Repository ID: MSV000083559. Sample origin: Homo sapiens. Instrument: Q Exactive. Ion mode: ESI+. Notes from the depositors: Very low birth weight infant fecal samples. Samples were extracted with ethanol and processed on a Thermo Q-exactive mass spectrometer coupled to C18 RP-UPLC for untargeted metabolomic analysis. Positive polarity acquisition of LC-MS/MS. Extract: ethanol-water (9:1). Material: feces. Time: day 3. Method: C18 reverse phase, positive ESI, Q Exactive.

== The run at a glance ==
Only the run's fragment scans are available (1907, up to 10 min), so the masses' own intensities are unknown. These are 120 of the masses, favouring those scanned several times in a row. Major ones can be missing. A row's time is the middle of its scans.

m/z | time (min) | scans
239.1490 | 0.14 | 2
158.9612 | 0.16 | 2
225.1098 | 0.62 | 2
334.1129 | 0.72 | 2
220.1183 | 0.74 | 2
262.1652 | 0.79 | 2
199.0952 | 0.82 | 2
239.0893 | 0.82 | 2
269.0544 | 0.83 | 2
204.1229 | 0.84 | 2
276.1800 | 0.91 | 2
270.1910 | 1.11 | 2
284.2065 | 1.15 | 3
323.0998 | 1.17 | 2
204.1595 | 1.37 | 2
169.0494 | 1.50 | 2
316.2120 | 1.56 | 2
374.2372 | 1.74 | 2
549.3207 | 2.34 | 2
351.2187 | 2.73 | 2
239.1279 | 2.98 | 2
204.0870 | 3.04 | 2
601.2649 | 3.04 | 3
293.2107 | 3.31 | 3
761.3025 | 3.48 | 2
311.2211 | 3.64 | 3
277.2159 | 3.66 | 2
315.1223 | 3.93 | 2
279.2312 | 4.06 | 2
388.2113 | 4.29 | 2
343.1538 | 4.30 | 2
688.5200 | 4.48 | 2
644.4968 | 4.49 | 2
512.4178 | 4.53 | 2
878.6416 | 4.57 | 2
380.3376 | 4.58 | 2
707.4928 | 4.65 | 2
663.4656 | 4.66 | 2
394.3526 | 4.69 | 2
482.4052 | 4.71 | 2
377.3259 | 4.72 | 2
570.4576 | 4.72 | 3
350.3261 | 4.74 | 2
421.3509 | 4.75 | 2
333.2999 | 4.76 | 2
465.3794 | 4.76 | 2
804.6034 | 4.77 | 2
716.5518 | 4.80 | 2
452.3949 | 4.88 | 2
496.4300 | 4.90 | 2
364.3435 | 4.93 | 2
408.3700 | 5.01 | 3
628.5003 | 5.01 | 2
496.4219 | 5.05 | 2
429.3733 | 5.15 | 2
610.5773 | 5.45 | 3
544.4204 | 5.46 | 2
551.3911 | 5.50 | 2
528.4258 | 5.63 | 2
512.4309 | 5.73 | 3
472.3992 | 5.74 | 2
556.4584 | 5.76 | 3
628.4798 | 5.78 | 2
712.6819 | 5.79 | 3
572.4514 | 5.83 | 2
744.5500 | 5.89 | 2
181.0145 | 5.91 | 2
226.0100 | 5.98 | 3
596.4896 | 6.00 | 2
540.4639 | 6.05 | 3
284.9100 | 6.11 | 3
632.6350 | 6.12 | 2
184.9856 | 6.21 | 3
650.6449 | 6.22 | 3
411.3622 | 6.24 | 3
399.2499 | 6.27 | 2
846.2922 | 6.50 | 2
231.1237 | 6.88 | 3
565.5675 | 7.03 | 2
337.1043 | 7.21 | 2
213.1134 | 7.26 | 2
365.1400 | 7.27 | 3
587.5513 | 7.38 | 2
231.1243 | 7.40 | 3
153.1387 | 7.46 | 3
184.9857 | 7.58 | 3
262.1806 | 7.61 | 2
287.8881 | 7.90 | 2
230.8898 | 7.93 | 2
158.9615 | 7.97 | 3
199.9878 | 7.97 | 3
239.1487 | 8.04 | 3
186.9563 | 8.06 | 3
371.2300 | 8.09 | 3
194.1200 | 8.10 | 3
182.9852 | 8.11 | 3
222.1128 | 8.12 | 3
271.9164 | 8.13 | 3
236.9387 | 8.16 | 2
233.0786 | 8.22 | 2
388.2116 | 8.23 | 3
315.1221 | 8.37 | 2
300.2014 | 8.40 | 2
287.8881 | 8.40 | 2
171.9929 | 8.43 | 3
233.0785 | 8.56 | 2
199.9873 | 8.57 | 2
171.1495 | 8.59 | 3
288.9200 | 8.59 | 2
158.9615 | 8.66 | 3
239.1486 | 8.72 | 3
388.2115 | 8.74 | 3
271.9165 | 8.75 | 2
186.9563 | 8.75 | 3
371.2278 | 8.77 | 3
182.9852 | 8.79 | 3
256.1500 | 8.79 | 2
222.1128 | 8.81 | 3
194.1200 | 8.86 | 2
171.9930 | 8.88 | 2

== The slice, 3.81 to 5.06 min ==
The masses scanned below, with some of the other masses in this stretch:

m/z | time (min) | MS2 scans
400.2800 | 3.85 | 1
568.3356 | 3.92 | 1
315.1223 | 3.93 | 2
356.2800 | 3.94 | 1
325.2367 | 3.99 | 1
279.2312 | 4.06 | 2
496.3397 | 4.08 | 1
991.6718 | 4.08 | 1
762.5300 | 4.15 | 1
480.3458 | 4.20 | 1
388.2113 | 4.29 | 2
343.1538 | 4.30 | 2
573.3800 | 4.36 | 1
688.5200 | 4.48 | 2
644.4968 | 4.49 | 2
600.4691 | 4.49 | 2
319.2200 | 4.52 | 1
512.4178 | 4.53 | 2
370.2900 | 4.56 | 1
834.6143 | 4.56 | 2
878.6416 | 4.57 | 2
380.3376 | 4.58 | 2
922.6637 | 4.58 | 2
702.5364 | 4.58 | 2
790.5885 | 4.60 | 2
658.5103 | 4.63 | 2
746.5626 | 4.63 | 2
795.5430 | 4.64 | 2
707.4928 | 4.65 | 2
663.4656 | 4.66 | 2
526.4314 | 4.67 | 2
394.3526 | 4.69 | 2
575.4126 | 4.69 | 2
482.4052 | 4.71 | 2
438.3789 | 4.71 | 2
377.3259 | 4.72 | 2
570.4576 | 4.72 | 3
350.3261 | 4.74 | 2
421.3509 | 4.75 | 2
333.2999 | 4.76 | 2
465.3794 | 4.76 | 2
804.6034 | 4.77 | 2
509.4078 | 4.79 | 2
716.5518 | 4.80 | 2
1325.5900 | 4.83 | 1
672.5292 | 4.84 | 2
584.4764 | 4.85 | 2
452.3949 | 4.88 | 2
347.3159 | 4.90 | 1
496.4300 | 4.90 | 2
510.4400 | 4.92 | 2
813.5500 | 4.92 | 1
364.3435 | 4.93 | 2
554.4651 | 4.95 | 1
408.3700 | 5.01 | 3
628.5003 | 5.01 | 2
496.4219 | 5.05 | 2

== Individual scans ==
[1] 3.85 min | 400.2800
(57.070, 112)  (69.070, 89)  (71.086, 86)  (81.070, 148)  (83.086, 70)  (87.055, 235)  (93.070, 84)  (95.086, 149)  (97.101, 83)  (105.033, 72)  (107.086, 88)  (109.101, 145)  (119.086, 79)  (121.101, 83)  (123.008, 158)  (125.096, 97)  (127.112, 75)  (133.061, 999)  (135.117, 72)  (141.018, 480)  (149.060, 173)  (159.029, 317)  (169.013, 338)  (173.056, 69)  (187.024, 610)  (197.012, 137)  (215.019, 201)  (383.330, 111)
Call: C20H38N3O5+; most likely C20H37N3O5 as [M+H]+. No structure assigned. Confidence 0.93.
Chance of each structure for C20H37N3O5 [M+H]+: CCCCCCCCCCCCCC(=O)NCC(=O)NC(CC(N)=O)C(=O)O: 44% | not listed: 56%
Annotated peaks: 173.056 C6H9N2O4+ | 169.013 C7H5O5+ | 159.029 C6H7O5+ | 149.060 C9H9O2+ | 141.018 C6H5O4+ | 135.117 C10H15+ | 133.061 C4H9N2O3+ | 127.112 C8H15O+ | 125.096 C8H13O+ | 121.101 C9H13+ | 119.086 C9H11+ | 109.101 C8H13+ | 107.086 C8H11+ | 105.033 C7H5O+ | 97.101 C7H13+ | 95.086 C7H11+ | 93.070 C7H9+ | 87.055 C3H7N2O+ | 83.086 C6H11+ | 81.070 C6H9+ | 71.086 C5H11+ | 69.070 C5H9+ | 57.070 C4H9+

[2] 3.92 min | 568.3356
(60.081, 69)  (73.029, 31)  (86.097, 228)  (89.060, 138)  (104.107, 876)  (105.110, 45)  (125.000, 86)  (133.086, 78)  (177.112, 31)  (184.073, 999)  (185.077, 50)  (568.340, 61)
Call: Level 3: C30H50NO7P | [M+H]+ | LPC 22:6 or isomer.
Annotated peaks: 568.340 C30H51NO7P+ (precursor) | 184.073 C5H15NO4P+ | 125.000 C2H6O4P+ | 104.107 C5H14NO+ | 86.097 C5H12N+ | 60.081 C3H10N+

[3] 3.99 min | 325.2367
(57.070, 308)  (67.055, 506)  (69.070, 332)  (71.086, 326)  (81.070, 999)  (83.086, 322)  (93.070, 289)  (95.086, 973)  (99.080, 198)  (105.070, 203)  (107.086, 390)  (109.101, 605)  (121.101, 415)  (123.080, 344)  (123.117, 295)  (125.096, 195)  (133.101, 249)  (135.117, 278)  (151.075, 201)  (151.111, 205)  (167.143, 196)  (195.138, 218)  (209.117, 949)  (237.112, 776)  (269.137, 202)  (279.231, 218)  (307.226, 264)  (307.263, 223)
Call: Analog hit: FA 18:2;O | [M+H-H2O]+ | delta +46.0055 | +CH2O2. (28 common, 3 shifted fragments) That gives C19H33O4+. The scaffold is a hypothesis.
Annotated peaks: 307.226 C19H31O3+ loss of H2O | 279.231 C18H31O2+ loss of CH2O2 | 209.117 C12H17O3+ loss of C7H16O | 195.138 C12H19O2+ loss of C7H14O2 | 151.075 C9H11O2+ loss of C10H22O2 | 135.117 C10H15+ loss of C9H18O4 | 133.101 C10H13+ loss of C9H20O4 | 123.117 C9H15+ | 123.080 C8H11O+ | 121.101 C9H13+ | 109.101 C8H13+ | 107.086 C8H11+ | 105.070 C8H9+ | 99.080 C6H11O+ | 95.086 C7H11+ | 93.070 C7H9+ | 83.086 C6H11+ | 81.070 C6H9+ | 71.086 C5H11+ | 69.070 C5H9+ | 67.055 C5H7+ | 57.070 C4H9+

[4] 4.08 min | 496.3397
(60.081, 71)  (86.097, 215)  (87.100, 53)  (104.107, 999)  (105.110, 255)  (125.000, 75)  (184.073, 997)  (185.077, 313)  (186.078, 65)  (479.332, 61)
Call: Level 3: LPC 16:0 | C24H50NO7P | [M+H]+.
Annotated peaks: 184.073 C5H15NO4P+ | 125.000 C2H6O4P+ | 104.107 C5H14NO+ | 86.097 C5H12N+ | 60.081 C3H10N+

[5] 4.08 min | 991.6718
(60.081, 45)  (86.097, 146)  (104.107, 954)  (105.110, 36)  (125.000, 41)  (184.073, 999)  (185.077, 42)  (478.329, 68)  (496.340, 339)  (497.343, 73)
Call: Appears at about the same time as scan 4, and together they fit one molecule, C24H50NO7P, as [M+H]+ there and [2M+H]+ here. That would make the ion C48H101N2O14P2+.
Annotated peaks: 184.073 C5H15NO4P+ | 125.000 C2H6O4P+ | 104.107 C5H14NO+ | 86.097 C5H12N+ | 60.081 C3H10N+

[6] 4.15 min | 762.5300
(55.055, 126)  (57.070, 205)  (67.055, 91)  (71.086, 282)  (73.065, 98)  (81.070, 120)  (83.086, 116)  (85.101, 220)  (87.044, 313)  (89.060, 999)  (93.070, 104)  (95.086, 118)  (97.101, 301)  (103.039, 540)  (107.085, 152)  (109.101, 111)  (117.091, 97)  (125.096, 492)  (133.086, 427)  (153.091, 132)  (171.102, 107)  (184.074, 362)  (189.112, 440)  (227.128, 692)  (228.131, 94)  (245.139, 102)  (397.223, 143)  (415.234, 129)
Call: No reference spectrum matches. No formula scored well. Low-mass fragments fit 109.101 C8H13+, 107.085 C8H11+, 103.039 C4H7O3+, 97.101 C7H13+, 95.086 C7H11+, 93.070 C7H9+, 89.060 C4H9O2+, 87.044 C4H7O2+, 85.101 C6H13+, 83.086 C6H11+, 81.070 C6H9+, 71.086 C5H11+, 67.055 C5H7+, 57.070 C4H9+, 55.055 C4H7+.

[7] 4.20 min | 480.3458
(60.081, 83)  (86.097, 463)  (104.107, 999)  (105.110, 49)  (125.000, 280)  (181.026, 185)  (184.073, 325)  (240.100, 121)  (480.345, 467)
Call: Ion formula C24H51NO6P+; adduct and structure open. Confidence 0.93. Class: Glycerophospholipids. A better scan would help confirm this.
Annotated peaks: 480.345 C24H51NO6P+ (precursor) | 240.100 C8H19NO5P+ | 184.073 C5H15NO4P+ | 181.026 C5H10O5P+ | 125.000 C2H6O4P+ | 104.107 C5H14NO+ | 86.097 C5H12N+ | 60.081 C3H10N+

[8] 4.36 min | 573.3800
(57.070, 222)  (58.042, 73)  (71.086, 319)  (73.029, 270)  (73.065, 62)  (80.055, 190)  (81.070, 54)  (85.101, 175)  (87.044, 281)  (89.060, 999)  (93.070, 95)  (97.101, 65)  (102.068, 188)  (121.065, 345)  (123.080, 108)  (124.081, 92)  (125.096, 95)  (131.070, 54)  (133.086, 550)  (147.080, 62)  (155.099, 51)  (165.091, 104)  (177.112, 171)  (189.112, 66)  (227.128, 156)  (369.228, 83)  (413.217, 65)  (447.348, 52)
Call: Tentative composition C31H57O7S+. Confidence 0.50.
Annotated peaks: 369.228 C20H33O6+ | 227.128 C12H19O4+ | 189.112 C9H17O4+ | 165.091 C10H13O2+ | 147.080 C10H11O+ | 131.070 C6H11O3+ | 125.096 C8H13O+ | 123.080 C8H11O+ | 121.065 C8H9O+ | 97.101 C7H13+ | 93.070 C7H9+ | 87.044 C4H7O2+ | 85.101 C6H13+ | 81.070 C6H9+ | 73.065 C4H9O+ | 73.029 C3H5O2+ | 71.086 C5H11+ | 57.070 C4H9+

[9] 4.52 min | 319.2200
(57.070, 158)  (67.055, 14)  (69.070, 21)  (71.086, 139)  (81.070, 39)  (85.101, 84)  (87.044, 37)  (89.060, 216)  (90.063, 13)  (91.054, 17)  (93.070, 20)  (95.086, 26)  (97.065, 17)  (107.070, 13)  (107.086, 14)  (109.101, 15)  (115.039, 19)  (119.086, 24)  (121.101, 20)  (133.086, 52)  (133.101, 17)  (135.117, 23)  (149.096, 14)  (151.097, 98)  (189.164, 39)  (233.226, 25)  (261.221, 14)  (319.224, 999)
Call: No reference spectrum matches. No formula scored well. Low-mass fragments fit 135.117 C10H15+, 133.101 C10H13+, 121.101 C9H13+, 119.086 C9H11+, 115.039 C5H7O3+, 109.101 C8H13+, 107.086 C8H11+, 107.070 C4H11O3+, 95.086 C7H11+, 93.070 C7H9+, 91.054 C7H7+, 89.060 C4H9O2+, 87.044 C4H7O2+, 85.101 C6H13+, 81.070 C6H9+, 71.086 C5H11+, 69.070 C5H9+, 67.055 C5H7+, 57.070 C4H9+.

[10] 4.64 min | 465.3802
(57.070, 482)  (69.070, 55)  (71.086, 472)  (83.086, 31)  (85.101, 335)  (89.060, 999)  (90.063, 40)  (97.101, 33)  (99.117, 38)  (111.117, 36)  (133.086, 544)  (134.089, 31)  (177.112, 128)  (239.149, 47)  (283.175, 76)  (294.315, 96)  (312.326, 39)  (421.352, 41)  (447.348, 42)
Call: C25H53O7+; most likely C25H52O7 as [M+H]+. No structure assigned. Confidence 0.97. Class: Organooxygen compounds.
Annotated peaks: 421.352 C23H49O6+ loss of C2H4O | 283.175 C12H27O7+ loss of C13H26 | 239.149 C10H23O6+ | 85.101 C6H13+ | 71.086 C5H11+ | 69.070 C5H9+ | 57.070 C4H9+

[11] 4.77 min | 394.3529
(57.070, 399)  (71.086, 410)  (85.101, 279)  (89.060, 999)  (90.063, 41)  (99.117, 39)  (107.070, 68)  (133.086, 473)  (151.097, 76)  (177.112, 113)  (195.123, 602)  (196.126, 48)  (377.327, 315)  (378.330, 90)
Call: C21H48NO5+; most likely C21H44O5 as [M+NH4]+. No structure assigned. Confidence 0.99.
Annotated peaks: 377.327 C21H45O5+ loss of NH3 | 195.123 C8H19O5+ loss of C13H29N | 151.097 C6H15O4+ | 107.070 C4H11O3+ | 85.101 C6H13+ | 71.086 C5H11+ | 57.070 C4H9+

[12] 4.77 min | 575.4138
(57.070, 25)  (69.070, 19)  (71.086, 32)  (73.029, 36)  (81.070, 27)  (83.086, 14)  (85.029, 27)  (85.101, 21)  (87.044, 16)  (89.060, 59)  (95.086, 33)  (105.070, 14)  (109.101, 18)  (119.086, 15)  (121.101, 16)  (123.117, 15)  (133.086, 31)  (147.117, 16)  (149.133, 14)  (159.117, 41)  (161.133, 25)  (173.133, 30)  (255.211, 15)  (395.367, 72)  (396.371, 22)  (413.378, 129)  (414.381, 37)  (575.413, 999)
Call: C29H60NaO9+; most likely C29H60O9 as [M+Na]+. No structure assigned. This ion alone may not settle the call. Confidence 0.92.
Annotated peaks: 575.413 C29H60NaO9+ (precursor) | 255.211 C19H27+ | 173.133 C13H17+ | 161.133 C12H17+ | 159.117 C12H15+ | 149.133 C11H17+ | 147.117 C11H15+ | 133.086 C6H13O3+ | 123.117 C9H15+ | 121.101 C9H13+ | 119.086 C9H11+ | 109.101 C8H13+ | 105.070 C8H9+ | 95.086 C7H11+ | 89.060 C4H9O2+ | 87.044 C4H7O2+ | 85.101 C6H13+ | 85.029 C4H5O2+ | 83.086 C6H11+ | 81.070 C6H9+ | 73.029 C3H5O2+ | 71.086 C5H11+ | 69.070 C5H9+ | 57.070 C4H9+

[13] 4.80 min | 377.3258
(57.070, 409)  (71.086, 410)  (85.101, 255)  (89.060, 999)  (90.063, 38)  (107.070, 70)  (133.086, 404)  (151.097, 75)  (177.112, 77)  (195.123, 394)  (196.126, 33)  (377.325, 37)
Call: Comes out with scan 11, and together they fit one molecule, C21H44O5, as [M+NH4]+ there and [M+H]+ here. Tentatively 2-[2-[2-(2-tridecoxyethoxy)ethoxy]ethoxy]ethanol, CCCCCCCCCCCCCOCCOCCOCCOCCO or a related isomer (C21H44O5, [M+H]+). Confidence 0.58.
Annotated peaks: 377.325 C21H45O5+ (precursor) | 195.123 C8H19O5+ loss of C13H26 | 151.097 C6H15O4+ | 107.070 C4H11O3+ | 85.101 C6H13+ | 71.086 C5H11+ | 57.070 C4H9+

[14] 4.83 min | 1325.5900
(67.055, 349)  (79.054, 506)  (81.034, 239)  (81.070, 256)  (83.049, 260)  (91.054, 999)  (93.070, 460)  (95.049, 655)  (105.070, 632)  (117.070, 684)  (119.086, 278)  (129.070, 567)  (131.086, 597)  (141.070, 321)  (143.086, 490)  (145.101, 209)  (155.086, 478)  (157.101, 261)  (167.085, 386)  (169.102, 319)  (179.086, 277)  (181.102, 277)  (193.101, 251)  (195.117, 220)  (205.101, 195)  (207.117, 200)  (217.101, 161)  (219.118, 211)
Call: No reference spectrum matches. No formula scored well. Low-mass fragments fit 169.102 C13H13+, 157.101 C12H13+, 155.086 C12H11+, 145.101 C11H13+, 143.086 C11H11+, 141.070 C11H9+, 131.086 C10H11+, 129.070 C10H9+, 119.086 C9H11+, 117.070 C9H9+, 105.070 C8H9+, 93.070 C7H9+, 91.054 C7H7+, 81.070 C6H9+, 79.054 C6H7+, 67.055 C5H7+.

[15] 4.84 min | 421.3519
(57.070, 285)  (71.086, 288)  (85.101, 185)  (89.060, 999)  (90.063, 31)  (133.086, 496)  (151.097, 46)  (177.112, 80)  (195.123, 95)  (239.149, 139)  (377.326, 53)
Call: C23H49O6+; most likely C23H48O6 as [M+H]+. No structure assigned. Confidence 0.99. Class: Organooxygen compounds.
Chance of each structure for C23H48O6 [M+H]+: 2-[2-[2-[2-(2-tridecoxyethoxy)ethoxy]ethoxy]ethoxy]ethanol, CCCCCCCCCCCCCOCCOCCOCCOCCOCCO: 48% | not listed: 52%
Annotated peaks: 377.326 C21H45O5+ loss of C2H4O | 239.149 C10H23O6+ loss of C13H26 | 195.123 C8H19O5+ | 151.097 C6H15O4+ | 85.101 C6H13+ | 71.086 C5H11+ | 57.070 C4H9+

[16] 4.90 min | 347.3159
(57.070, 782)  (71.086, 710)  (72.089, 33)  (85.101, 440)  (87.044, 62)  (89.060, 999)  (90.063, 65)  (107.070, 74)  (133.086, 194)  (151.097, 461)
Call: [M+H]+ of C20H42O4; probably 2-[2-(2-tetradecoxyethoxy)ethoxy]ethanol, CCCCCCCCCCCCCCOCCOCCOCCO or a near isomer. Confidence 0.71.
Annotated peaks: 151.097 C6H15O4+ loss of C14H28 | 107.070 C4H11O3+ | 87.044 C4H7O2+ | 85.101 C6H13+ | 71.086 C5H11+ | 57.070 C4H9+

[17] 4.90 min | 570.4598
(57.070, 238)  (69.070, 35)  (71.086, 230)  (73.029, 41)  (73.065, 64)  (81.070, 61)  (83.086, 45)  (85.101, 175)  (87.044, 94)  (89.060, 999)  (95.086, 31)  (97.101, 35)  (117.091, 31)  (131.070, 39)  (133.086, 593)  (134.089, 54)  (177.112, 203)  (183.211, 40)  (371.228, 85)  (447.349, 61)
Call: Elutes with scan 12, and together they fit one molecule, C29H60O9, as [M+Na]+ there and [M+NH4]+ here. Tentatively CCCCCCCCCCCCCOCCOCCOCCOCCOCCOCCOCCOCCO or a related isomer (C29H60O9, [M+NH4]+). Confidence 0.53.
Annotated peaks: 371.228 C16H35O9+ loss of C13H29N | 183.211 C13H27+ | 177.112 C8H17O4+ | 133.086 C6H13O3+ | 89.060 C4H9O2+ | 87.044 C4H7O2+ | 85.101 C6H13+ | 83.086 C6H11+ | 81.070 C6H9+ | 73.065 C4H9O+ | 73.029 C3H5O2+ | 71.086 C5H11+ | 57.070 C4H9+

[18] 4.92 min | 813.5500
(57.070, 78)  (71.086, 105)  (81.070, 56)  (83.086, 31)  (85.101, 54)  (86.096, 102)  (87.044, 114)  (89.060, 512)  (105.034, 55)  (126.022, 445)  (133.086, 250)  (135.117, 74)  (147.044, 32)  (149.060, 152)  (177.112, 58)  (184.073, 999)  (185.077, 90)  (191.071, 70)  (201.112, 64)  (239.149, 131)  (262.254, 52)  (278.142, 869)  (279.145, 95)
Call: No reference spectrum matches. No formula scored well. Low-mass fragments fit 135.117 C10H15+, 89.060 C4H9O2+, 87.044 C4H7O2+, 86.096 C5H12N+, 85.101 C6H13+, 81.070 C6H9+, 71.086 C5H11+, 57.070 C4H9+.

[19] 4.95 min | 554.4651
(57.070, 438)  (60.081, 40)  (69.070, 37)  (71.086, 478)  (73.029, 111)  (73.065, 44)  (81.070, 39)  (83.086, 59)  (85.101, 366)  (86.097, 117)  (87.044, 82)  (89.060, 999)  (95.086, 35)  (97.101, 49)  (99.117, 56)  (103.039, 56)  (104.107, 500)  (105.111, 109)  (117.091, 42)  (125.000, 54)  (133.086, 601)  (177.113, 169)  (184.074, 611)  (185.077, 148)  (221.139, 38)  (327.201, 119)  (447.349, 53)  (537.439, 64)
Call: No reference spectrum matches. No formula scored well. Low-mass fragments fit 104.107 C5H14NO+, 103.039 C4H7O3+, 99.117 C7H15+, 89.060 C4H9O2+, 87.044 C4H7O2+, 86.097 C5H12N+, 85.101 C6H13+, 83.086 C6H11+, 73.029 C3H5O2+, 71.086 C5H11+, 57.070 C4H9+.

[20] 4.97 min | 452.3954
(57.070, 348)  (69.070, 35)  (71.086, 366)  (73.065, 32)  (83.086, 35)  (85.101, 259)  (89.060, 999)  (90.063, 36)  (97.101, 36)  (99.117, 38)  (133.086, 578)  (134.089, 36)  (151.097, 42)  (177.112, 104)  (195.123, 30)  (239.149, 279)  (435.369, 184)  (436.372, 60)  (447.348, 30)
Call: Tentatively CCCCCCCCCCCCCCOCCOCCOCCOCCOCCO or a related isomer (C24H50O6, [M+NH4]+). A better scan would help confirm this. Confidence 0.50.
Annotated peaks: 435.369 C24H51O6+ loss of NH3 | 239.149 C10H23O6+ | 151.097 C6H15O4+ | 85.101 C6H13+ | 71.086 C5H11+ | 57.070 C4H9+

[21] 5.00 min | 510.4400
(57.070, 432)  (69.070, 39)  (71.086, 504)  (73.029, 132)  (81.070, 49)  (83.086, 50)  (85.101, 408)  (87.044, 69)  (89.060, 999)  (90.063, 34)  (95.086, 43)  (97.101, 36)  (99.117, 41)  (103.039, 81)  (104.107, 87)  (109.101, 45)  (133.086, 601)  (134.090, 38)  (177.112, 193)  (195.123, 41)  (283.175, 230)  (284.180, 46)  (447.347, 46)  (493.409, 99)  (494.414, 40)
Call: Tentatively CCCCCCCCCCCCCCCOCCOCCOCCOCCOCCOCCO or a related isomer (C27H56O7, [M+NH4]+). Confidence 0.63.
Annotated peaks: 493.409 C27H57O7+ loss of NH3 | 283.175 C12H27O7+ | 195.123 C8H19O5+ | 109.101 C8H13+ | 103.039 C4H7O3+ | 99.117 C7H15+ | 95.086 C7H11+ | 87.044 C4H7O2+ | 85.101 C6H13+ | 83.086 C6H11+ | 81.070 C6H9+ | 73.029 C3H5O2+ | 71.086 C5H11+ | 57.070 C4H9+

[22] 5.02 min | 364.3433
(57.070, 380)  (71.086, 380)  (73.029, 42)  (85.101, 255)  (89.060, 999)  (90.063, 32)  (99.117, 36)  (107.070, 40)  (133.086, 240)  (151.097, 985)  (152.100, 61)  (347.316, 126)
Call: Elutes with scan 16, and together they fit one molecule, C20H42O4, as [M+H]+ there and [M+NH4]+ here. [M+NH4]+ of C20H42O4; probably 2-[2-(2-tetradecoxyethoxy)ethoxy]ethanol, CCCCCCCCCCCCCCOCCOCCOCCO or a near isomer. Confidence 0.71. Class: Organooxygen compounds.
Annotated peaks: 347.316 C20H43O4+ loss of NH3 | 151.097 C6H15O4+ | 107.070 C4H11O3+ | 85.101 C6H13+ | 73.029 C3H5O2+ | 71.086 C5H11+ | 57.070 C4H9+

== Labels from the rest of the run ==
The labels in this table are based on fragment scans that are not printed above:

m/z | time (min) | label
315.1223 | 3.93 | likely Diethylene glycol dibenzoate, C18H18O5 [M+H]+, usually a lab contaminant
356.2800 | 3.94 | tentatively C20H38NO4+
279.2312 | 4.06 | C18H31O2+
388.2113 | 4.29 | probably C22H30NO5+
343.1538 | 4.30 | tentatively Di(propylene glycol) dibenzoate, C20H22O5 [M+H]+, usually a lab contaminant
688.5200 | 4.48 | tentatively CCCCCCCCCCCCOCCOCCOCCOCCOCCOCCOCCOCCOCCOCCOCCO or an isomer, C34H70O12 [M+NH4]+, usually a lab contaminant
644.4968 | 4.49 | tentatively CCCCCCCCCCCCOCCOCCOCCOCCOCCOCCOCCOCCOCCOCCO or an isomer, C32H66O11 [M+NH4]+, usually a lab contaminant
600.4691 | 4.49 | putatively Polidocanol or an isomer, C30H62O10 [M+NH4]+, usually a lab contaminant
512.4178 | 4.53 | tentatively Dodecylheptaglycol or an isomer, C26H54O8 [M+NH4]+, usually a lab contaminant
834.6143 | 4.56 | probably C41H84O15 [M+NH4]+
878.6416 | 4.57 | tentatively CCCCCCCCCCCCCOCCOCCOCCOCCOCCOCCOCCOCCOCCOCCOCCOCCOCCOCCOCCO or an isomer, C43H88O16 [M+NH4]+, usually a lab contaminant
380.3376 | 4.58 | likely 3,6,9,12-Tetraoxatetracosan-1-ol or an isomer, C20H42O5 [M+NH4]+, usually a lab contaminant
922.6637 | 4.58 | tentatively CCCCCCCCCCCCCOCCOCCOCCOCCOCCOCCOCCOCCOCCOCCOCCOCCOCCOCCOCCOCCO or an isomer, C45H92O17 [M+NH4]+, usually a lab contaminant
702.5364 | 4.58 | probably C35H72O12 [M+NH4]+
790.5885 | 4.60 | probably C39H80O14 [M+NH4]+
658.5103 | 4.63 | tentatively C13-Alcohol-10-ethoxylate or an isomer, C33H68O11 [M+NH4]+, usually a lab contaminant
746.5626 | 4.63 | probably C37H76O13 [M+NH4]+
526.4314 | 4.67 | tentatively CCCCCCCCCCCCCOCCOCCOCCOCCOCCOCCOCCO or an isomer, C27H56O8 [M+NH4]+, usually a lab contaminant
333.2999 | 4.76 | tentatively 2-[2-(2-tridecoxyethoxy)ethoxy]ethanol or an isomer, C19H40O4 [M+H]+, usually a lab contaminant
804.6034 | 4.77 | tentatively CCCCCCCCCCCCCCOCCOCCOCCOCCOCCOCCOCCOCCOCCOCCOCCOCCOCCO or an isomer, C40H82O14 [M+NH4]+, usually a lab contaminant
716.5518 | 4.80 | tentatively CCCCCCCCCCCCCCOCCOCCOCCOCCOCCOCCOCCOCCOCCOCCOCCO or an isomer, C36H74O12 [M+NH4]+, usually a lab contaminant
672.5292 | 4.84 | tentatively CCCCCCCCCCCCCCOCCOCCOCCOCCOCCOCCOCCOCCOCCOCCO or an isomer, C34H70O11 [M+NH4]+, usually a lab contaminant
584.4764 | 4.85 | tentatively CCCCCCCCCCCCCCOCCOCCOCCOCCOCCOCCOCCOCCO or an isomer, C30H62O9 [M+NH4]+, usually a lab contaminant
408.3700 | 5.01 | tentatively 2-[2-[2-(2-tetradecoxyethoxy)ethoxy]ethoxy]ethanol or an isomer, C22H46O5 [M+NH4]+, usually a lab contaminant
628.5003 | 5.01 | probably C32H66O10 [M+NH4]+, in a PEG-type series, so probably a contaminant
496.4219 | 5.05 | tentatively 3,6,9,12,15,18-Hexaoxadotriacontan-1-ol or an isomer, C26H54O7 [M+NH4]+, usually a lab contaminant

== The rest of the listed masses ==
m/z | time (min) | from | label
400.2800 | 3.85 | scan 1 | probably C20H37N3O5 [M+H]+
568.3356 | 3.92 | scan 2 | tentatively LPC 22:6 or an isomer, C30H50NO7P [M+H]+
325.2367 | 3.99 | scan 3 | C19H33O4+
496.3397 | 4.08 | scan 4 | LPC 16:0, C24H50NO7P [M+H]+
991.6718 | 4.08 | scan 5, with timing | probably [2M+H]+ of the molecule that gives 496.3397 (LPC 16:0)
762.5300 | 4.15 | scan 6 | unknown
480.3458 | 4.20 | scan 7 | probably C24H51NO6P+
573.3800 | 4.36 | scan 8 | tentatively C31H57O7S+
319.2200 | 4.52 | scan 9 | unknown
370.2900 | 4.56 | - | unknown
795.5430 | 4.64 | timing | probably [M+Na]+ of the molecule that gives 790.5885 (C39H80O14)
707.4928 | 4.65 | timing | probably [M+Na]+ of the molecule that gives 702.5364 (C35H72O12)
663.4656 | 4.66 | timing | probably [M+Na]+ of the molecule that gives 658.5103 (tentatively C13-Alcohol-10-ethoxylate or an isomer), usually a lab contaminant
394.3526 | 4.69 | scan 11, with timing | probably [M+NH4]+ of the molecule that gives 377.3259 (C21H44O5), usually a lab contaminant
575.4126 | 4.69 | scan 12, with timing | probably [M+Na]+ of the molecule that gives 570.4576 (tentatively CCCCCCCCCCCCCOCCOCCOCCOCCOCCOCCOCCOCCO or an isomer), usually a lab contaminant
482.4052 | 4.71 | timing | probably [M+NH4]+ of the molecule that gives 465.3794 (C25H52O7), in a PEG-type series, so probably a contaminant
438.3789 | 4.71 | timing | probably [M+NH4]+ of the molecule that gives 421.3509 (C23H48O6), in a PEG-type series, so probably a contaminant
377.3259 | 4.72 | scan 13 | tentatively 2-[2-[2-(2-tridecoxyethoxy)ethoxy]ethoxy]ethanol or an isomer, C21H44O5 [M+H]+, usually a lab contaminant
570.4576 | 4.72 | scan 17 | tentatively CCCCCCCCCCCCCOCCOCCOCCOCCOCCOCCOCCOCCO or an isomer, C29H60O9 [M+NH4]+, usually a lab contaminant
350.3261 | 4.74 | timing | probably [M+NH4]+ of the molecule that gives 333.2999 (tentatively 2-[2-(2-tridecoxyethoxy)ethoxy]ethanol or an isomer), usually a lab contaminant
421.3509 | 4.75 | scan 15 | probably C23H48O6 [M+H]+, in a PEG-type series, so probably a contaminant
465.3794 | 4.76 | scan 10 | probably C25H52O7 [M+H]+, in a PEG-type series, so probably a contaminant
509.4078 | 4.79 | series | probably an ethoxylated polymer, in a series 44.026 Da apart in neutral mass
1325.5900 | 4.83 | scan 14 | unknown
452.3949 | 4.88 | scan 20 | tentatively CCCCCCCCCCCCCCOCCOCCOCCOCCOCCO or an isomer, C24H50O6 [M+NH4]+, usually a lab contaminant
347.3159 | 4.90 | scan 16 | likely 2-[2-(2-tetradecoxyethoxy)ethoxy]ethanol or an isomer, C20H42O4 [M+H]+, usually a lab contaminant
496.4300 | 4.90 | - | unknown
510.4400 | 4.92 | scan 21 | tentatively CCCCCCCCCCCCCCCOCCOCCOCCOCCOCCOCCO or an isomer, C27H56O7 [M+NH4]+, usually a lab contaminant
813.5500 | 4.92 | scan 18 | unknown
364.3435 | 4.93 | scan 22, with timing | probably [M+NH4]+ of the molecule that gives 347.3159 (likely 2-[2-(2-tetradecoxyethoxy)ethoxy]ethanol or an isomer), usually a lab contaminant
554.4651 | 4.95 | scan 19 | unknown

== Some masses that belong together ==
- At 4.08 min, 2 masses probably come from one molecule, LPC 16:0 (C24H50NO7P): 496.3397 [M+H]+ and 991.6718 [2M+H]+.
- At 4.58 min, 2 masses probably come from one molecule, C35H72O12: 702.5364 [M+NH4]+ and 707.4928 [M+Na]+.
- At 4.60 min, 2 masses probably come from one molecule, C39H80O14: 790.5885 [M+NH4]+ and 795.5430 [M+Na]+.
- At 4.63 min, 2 masses probably come from one molecule, tentatively C13-Alcohol-10-ethoxylate or an isomer (C33H68O11), usually a lab contaminant: 658.5103 [M+NH4]+ and 663.4656 [M+Na]+.
- At 4.72 min, 2 masses probably come from one molecule, tentatively 2-[2-[2-(2-tridecoxyethoxy)ethoxy]ethoxy]ethanol or an isomer (C21H44O5), usually a lab contaminant: 377.3259 [M+H]+ and 394.3526 [M+NH4]+.
- At 4.72 min, 2 masses probably come from one molecule, tentatively CCCCCCCCCCCCCOCCOCCOCCOCCOCCOCCOCCOCCO or an isomer (C29H60O9), usually a lab contaminant: 570.4576 [M+NH4]+ and 575.4126 [M+Na]+.
- At 4.75 min, 2 masses probably come from one molecule, C23H48O6, in a PEG-type series, so probably a contaminant: 421.3509 [M+H]+ and 438.3789 [M+NH4]+.
- At 4.76 min, 2 masses probably come from one molecule, tentatively 2-[2-(2-tridecoxyethoxy)ethoxy]ethanol or an isomer (C19H40O4), usually a lab contaminant: 333.2999 [M+H]+ and 350.3261 [M+NH4]+.
- At 4.76 min, 2 masses probably come from one molecule, C25H52O7, in a PEG-type series, so probably a contaminant: 465.3794 [M+H]+ and 482.4052 [M+NH4]+.
- At 4.90 min, 2 masses probably come from one molecule, likely 2-[2-(2-tetradecoxyethoxy)ethoxy]ethanol or an isomer (C20H42O4), usually a lab contaminant: 347.3159 [M+H]+ and 364.3435 [M+NH4]+.